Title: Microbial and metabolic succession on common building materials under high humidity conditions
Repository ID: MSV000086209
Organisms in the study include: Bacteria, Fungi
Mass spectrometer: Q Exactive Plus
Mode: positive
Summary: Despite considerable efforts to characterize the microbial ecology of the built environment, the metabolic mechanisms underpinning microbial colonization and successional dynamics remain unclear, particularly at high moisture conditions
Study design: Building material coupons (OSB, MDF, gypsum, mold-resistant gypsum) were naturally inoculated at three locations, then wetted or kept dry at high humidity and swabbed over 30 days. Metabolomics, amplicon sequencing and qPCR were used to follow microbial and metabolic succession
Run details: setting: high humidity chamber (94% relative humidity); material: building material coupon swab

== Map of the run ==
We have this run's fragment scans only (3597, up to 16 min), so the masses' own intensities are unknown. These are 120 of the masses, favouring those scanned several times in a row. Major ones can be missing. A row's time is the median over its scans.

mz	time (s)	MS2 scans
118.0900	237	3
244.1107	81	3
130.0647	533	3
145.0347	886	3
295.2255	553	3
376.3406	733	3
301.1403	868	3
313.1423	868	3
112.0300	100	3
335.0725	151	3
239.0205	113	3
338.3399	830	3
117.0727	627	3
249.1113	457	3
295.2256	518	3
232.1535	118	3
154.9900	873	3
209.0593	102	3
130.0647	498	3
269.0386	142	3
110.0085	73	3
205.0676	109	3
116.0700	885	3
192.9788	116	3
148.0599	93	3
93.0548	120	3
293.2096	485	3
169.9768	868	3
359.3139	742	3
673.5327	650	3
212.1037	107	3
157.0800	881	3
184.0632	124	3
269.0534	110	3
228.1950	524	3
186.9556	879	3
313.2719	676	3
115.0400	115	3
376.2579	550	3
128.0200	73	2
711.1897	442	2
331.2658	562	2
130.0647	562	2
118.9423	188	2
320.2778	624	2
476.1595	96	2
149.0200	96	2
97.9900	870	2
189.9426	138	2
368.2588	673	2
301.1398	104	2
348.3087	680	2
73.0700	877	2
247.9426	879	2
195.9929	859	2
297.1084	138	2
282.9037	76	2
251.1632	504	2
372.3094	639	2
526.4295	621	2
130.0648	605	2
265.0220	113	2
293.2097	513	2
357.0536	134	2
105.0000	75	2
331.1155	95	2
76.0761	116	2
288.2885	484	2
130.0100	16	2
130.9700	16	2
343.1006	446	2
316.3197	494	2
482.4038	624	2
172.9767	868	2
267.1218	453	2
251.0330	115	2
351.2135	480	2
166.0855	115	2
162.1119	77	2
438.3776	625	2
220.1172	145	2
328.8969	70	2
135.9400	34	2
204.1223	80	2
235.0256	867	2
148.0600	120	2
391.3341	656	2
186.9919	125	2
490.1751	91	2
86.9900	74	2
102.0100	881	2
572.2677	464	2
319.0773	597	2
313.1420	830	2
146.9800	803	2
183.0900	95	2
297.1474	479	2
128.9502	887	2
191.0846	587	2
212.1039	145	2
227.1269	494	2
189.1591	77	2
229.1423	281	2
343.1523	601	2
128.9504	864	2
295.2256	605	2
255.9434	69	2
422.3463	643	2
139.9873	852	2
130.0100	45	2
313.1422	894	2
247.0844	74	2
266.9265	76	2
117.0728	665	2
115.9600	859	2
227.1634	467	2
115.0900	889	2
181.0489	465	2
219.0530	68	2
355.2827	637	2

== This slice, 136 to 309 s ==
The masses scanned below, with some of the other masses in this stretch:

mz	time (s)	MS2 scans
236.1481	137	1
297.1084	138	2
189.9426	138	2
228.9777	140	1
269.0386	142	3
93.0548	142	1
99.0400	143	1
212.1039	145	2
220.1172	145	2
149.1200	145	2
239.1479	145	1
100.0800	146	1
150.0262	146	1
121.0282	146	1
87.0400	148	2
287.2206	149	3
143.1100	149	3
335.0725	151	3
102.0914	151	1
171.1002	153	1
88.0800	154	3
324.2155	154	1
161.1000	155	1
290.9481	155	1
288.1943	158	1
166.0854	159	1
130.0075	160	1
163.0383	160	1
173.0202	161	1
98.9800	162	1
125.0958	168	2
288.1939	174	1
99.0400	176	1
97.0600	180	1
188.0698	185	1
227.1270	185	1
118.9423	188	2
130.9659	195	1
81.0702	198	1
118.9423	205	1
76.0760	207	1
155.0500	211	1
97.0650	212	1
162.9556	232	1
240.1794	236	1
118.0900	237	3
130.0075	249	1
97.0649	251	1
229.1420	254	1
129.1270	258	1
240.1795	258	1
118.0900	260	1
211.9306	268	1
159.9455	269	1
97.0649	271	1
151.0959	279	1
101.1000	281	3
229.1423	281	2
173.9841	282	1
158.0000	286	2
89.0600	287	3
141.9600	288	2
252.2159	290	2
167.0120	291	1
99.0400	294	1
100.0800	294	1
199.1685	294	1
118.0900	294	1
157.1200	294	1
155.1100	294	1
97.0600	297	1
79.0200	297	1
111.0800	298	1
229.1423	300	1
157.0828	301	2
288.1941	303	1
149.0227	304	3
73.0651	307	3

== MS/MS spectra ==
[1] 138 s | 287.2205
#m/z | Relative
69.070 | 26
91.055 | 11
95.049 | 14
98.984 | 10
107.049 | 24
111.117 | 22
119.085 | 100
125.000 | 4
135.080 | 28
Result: Peaks explained: 135.080 C9H11O+, 119.085 C9H11+, 111.117 C8H15+, 107.049 C7H7O+, 95.049 C6H7O+, 69.070 C5H9+. Likely 2,2,4-Trimethyl-1,3-pentadienol diisobutyrate, CC(C)C(=O)OCC(C)(C)C(OC(=O)C(C)C)C(C)C (C16H30O4, [M+H]+).
Possible structures for C16H30O4 [M+H]+ (probability): 2,2,4-Trimethyl-1,3-pentadienol diisobutyrate, CC(C)C(=O)OCC(C)(C)C(OC(=O)C(C)C)C(C)C 0.81; not listed 0.19

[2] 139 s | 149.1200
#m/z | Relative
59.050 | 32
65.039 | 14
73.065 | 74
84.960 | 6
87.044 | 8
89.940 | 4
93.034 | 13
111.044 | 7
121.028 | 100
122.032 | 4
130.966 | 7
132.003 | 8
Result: Unassigned.

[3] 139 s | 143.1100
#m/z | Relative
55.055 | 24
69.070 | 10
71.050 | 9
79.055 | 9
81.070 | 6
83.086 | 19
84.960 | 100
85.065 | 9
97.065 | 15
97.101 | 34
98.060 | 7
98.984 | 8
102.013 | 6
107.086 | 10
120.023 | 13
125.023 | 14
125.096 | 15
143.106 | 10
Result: Unassigned.

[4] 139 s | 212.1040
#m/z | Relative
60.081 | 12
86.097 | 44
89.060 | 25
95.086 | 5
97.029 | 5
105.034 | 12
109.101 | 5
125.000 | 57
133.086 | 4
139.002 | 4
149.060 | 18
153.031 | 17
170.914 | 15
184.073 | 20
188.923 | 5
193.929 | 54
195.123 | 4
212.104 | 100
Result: Precursor loses C2H4 to 184.073, C3H9N to 153.031. Fragments: 184.073 C5H15NO4P+, 153.031 C4H10O4P+, 125.000 C2H6O4P+, 86.097 C5H12N+. Best ion formula, uncertain: C7H19NO4P+.
Possible structures for C7H19NO4P [M+H]+ (probability): 2-[ethoxy(hydroxy)phosphoryl]oxyethyl-trimethylazanium, CCOP(=O)(O)OCC[N+](C)(C)C 0.15; not listed 0.85

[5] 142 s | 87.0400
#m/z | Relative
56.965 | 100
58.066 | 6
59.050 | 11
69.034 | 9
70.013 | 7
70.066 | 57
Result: Unknown.

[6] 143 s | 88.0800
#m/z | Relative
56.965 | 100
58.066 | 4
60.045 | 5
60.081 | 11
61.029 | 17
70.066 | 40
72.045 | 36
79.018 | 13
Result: Unassigned.

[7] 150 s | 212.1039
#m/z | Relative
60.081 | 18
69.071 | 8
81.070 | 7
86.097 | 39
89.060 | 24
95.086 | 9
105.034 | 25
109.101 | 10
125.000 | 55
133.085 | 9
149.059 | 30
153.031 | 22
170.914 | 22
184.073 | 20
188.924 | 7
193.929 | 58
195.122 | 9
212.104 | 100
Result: Precursor loses C2H4 to 184.073, C3H9N to 153.031. Fragments: 125.000 C2H6O4P+, 86.097 C5H12N+. Best ion formula, uncertain: C7H19NO4P+.
Possible structures for C7H19NO4P [M+H]+ (probability): 2-[ethoxy(hydroxy)phosphoryl]oxyethyl-trimethylazanium, CCOP(=O)(O)OCC[N+](C)(C)C 0.15; not listed 0.85

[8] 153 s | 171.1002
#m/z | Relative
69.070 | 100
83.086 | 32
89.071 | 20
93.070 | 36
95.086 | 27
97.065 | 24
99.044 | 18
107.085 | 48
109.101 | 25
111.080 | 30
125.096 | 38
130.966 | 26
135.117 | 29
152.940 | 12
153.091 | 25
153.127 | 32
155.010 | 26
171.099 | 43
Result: Fragments: 125.096 C8H13O+, 111.080 C7H11O+, 107.085 C8H11+, 93.070 C7H9+, 83.086 C6H11+, 69.070 C5H9+. Likely formula C9H14O3 ([M+H]+, ion C9H15O3+).
Possible structures for C9H14O3 [M+H]+ (probability): 4-hydroxybut-2-enyl 2-methylbut-2-enoate, CC=C(C)C(=O)OCC=CCO 0.19; Myrotheciumone A, CC1C2CC(=O)OC2CC1(C)O 0.05; not listed 0.76

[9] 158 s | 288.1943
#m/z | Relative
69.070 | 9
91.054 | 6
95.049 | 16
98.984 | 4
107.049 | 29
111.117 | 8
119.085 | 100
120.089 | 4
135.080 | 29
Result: Peaks explained: 135.080 C9H11O+, 119.085 C9H11+, 111.117 C8H15+, 107.049 C7H7O+, 95.049 C6H7O+, 69.070 C5H9+. Likely formula C18H22O2 ([M+NH4]+, ion C18H26NO2+).
Possible structures for C18H22O2 [M+NH4]+ (probability): Dicumyl peroxide, CC(C)(OOC(C)(C)c1ccccc1)c1ccccc1 0.10; not listed 0.90

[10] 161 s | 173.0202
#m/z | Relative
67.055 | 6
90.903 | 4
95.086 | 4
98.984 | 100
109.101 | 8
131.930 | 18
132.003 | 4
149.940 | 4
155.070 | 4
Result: Likely formula C3H9O6P ([M+H]+, ion C3H10O6P+).
Possible structures for C3H9O6P [M+H]+ (probability): Glycerol 3-phosphate, O=P(O)(O)OCC(O)CO 0.38; Glycerol 2-phosphate, O=P(O)(O)OC(CO)CO 0.11; 1,2-dihydroxypropyl dihydrogen phosphate, CC(O)C(O)OP(=O)(O)O 0.05; 1,1-dihydroxypropan-2-yl dihydrogen phosphate, CC(OP(=O)(O)O)C(O)O 0.04; not listed 0.42

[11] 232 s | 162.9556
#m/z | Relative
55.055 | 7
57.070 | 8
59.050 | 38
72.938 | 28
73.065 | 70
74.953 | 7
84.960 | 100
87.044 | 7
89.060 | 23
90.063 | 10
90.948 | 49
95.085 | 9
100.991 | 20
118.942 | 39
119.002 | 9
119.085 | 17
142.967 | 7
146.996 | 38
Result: Unassigned.

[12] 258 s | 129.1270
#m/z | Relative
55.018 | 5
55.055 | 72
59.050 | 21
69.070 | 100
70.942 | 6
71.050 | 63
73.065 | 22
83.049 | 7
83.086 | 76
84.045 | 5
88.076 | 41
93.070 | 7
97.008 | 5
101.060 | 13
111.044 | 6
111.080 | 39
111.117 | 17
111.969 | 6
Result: Assigned product ions: 83.086 C6H11+, 73.065 C4H9O+, 71.050 C4H7O+, 69.070 C5H9+, 59.050 C3H7O+, 55.055 C4H7+. Likely formula C8H16O ([M+H]+, ion C8H17O+).
Possible structures for C8H16O [M+H]+ (probability): 1-Octen-3-ol, C=CC(O)CCCCC 0.10; 3,4-dimethylhexanal, CCC(C)C(C)CC=O 0.03; not listed 0.87

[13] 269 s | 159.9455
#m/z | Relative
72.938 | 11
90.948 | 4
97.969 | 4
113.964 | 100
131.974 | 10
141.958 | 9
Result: Likely inorganic or metal-containing ion.

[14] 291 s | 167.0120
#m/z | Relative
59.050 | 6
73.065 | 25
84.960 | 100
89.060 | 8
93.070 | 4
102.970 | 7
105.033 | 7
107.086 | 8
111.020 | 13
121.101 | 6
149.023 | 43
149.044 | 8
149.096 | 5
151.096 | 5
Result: Low-mass fragments fit 59.050 C3H7O+.

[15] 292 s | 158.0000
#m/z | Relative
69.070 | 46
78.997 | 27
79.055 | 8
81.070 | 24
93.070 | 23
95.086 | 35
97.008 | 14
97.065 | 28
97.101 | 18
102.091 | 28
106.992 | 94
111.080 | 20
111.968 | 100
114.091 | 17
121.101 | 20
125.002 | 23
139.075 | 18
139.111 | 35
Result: No annotation.

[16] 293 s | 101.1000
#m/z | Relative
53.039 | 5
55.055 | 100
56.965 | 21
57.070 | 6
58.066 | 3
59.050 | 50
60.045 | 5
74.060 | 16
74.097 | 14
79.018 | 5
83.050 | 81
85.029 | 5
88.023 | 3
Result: No annotation.

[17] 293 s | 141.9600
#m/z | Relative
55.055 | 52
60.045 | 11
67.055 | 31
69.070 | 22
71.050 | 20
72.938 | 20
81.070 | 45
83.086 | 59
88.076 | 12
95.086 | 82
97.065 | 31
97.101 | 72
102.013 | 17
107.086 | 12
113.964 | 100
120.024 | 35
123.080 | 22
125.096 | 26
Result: No annotation.

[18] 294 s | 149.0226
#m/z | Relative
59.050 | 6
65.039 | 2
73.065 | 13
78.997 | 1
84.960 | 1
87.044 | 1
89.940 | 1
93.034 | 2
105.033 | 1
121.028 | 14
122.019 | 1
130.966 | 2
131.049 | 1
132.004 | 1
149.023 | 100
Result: Precursor loses CO to 121.028. Composition C8H5O3+; not identified further. This scan alone may not settle the call.

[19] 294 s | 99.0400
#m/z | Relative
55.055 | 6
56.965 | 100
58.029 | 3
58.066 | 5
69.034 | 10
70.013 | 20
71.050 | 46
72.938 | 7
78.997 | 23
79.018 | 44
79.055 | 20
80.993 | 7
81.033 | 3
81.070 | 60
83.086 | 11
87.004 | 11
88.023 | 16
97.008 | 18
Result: Unassigned.

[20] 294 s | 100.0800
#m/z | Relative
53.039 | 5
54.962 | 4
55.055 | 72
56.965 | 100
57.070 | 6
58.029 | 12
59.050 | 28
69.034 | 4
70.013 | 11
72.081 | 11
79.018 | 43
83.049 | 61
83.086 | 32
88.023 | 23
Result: Unknown.

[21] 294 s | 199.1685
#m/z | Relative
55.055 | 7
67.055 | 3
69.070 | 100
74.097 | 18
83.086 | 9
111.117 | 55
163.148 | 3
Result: Likely formula C12H22O2 ([M+H]+, ion C12H23O2+).

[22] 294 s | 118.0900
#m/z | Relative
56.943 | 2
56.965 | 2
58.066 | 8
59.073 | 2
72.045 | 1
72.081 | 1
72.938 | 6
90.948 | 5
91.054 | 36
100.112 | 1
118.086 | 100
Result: Unknown.

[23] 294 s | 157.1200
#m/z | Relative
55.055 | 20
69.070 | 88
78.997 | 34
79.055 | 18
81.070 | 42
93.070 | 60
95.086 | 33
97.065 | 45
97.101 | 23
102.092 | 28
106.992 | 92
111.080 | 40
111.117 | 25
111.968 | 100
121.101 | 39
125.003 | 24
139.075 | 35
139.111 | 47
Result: Assigned ions: 139.111 C9H15O+, 97.065 C6H9O+, 93.070 C7H9+, 69.070 C5H9+. Composition C9H17O2+; not identified further.

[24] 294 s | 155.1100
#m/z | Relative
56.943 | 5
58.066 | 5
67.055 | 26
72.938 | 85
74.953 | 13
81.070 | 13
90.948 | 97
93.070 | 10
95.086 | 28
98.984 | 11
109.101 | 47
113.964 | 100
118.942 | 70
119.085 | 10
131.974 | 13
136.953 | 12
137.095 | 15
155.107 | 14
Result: No annotation.

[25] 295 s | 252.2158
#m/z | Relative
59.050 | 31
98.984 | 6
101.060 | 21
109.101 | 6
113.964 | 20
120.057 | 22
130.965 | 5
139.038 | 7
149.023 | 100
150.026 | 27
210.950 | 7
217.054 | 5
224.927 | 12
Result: Not annotated.

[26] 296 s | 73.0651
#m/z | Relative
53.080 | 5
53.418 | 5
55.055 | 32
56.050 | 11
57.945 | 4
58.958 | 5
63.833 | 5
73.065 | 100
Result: Precursor loses H2O to 55.055. Composition C4H9O+; not identified further. This scan alone may not settle the call.

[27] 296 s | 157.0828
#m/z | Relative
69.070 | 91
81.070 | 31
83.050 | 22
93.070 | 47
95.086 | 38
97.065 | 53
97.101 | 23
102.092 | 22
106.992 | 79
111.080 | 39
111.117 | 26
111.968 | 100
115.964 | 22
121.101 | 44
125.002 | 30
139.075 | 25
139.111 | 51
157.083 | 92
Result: Best ion formula, uncertain: C6H14NaO3+. This ion alone may not settle the call. Some main peaks are unassigned, so the spectrum may be mixed.

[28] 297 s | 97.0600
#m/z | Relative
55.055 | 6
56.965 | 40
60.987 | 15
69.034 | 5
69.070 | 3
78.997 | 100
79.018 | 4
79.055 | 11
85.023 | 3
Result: Unassigned.

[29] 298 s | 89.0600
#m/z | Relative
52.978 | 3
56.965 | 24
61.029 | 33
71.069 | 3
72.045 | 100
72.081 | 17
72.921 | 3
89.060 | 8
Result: Precursor loses C2H4 to 61.029. Composition C4H9O2+; not identified further. This scan alone may not settle the call. Some main peaks are unassigned, so the spectrum may be mixed.

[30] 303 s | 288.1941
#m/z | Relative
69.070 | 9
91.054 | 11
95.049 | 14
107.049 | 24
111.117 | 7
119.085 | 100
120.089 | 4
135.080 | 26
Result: Assigned ions: 135.080 C9H11O+, 119.085 C9H11+, 107.049 C7H7O+. Likely formula C18H22O2 ([M+NH4]+, ion C18H26NO2+).
Possible structures for C18H22O2 [M+NH4]+ (probability): Dicumyl peroxide, CC(C)(OOC(C)(C)c1ccccc1)c1ccccc1 0.10; not listed 0.90

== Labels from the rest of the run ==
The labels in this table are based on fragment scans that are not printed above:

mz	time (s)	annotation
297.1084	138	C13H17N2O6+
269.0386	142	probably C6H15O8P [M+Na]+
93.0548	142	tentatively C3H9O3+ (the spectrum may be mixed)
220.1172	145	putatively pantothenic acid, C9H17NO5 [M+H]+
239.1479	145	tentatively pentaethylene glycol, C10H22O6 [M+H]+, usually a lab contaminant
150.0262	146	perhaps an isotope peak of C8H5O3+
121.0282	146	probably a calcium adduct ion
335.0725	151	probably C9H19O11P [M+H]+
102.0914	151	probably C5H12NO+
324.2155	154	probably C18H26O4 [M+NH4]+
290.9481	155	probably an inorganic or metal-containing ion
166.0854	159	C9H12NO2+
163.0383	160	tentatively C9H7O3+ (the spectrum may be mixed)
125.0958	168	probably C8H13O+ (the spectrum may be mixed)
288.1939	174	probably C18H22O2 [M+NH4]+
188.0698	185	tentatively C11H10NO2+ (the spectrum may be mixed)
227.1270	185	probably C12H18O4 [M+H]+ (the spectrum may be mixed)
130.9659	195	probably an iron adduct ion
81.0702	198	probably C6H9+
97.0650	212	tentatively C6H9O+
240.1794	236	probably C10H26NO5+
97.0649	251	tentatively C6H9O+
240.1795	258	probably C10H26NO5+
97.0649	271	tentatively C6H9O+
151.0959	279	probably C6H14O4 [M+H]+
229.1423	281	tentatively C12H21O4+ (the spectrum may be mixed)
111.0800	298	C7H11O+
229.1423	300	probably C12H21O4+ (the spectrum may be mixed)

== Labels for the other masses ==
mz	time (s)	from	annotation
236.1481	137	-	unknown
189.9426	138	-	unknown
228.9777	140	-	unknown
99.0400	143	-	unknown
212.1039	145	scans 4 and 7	tentatively C7H19NO4P+
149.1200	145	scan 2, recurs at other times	unknown (perhaps background, or a peak's tail)
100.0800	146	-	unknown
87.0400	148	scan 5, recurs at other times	unknown (perhaps background, or a peak's tail)
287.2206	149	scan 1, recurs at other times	likely 2,2,4-Trimethyl-1,3-pentadienol diisobutyrate, C16H30O4 [M+H]+, usually a lab contaminant (perhaps background, or a peak's tail)
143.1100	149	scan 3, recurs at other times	unknown (perhaps background, or a peak's tail)
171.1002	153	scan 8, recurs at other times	probably C9H14O3 [M+H]+ (perhaps background, or a peak's tail)
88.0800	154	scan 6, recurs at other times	unknown (perhaps background, or a peak's tail)
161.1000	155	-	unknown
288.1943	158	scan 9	probably C18H22O2 [M+NH4]+
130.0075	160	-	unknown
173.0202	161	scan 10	probably C3H9O6P [M+H]+
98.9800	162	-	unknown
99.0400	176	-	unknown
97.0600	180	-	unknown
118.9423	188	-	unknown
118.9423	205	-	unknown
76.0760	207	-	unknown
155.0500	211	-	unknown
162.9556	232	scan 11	unknown
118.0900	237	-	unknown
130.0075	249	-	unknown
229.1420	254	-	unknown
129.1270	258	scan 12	probably C8H16O [M+H]+
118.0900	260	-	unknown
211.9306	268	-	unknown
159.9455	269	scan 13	probably an inorganic or metal-containing ion
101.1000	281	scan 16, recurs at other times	unknown (perhaps background, or a peak's tail)
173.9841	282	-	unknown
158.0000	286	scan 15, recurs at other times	unknown (perhaps background, or a peak's tail)
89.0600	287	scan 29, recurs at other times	probably C4H9O2+ (the spectrum may be mixed) (perhaps background, or a peak's tail)
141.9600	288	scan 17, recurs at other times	unknown (perhaps background, or a peak's tail)
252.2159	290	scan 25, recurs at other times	unknown (perhaps background, or a peak's tail)
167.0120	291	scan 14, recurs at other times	unknown (perhaps background, or a peak's tail)
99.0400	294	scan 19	unknown
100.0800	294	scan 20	unknown
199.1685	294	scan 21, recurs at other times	probably C12H22O2 [M+H]+ (perhaps background, or a peak's tail)
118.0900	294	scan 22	unknown
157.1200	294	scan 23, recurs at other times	C9H17O2+ (perhaps background, or a peak's tail)
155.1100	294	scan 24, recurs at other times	unknown (perhaps background, or a peak's tail)
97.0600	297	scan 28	unknown
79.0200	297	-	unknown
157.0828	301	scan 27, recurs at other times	tentatively C6H14NaO3+ (the spectrum may be mixed) (perhaps background, or a peak's tail)
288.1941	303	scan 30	probably C18H22O2 [M+NH4]+
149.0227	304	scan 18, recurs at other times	probably C8H5O3+ (perhaps background, or a peak's tail)
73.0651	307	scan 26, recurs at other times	probably C4H9O+ (perhaps background, or a peak's tail)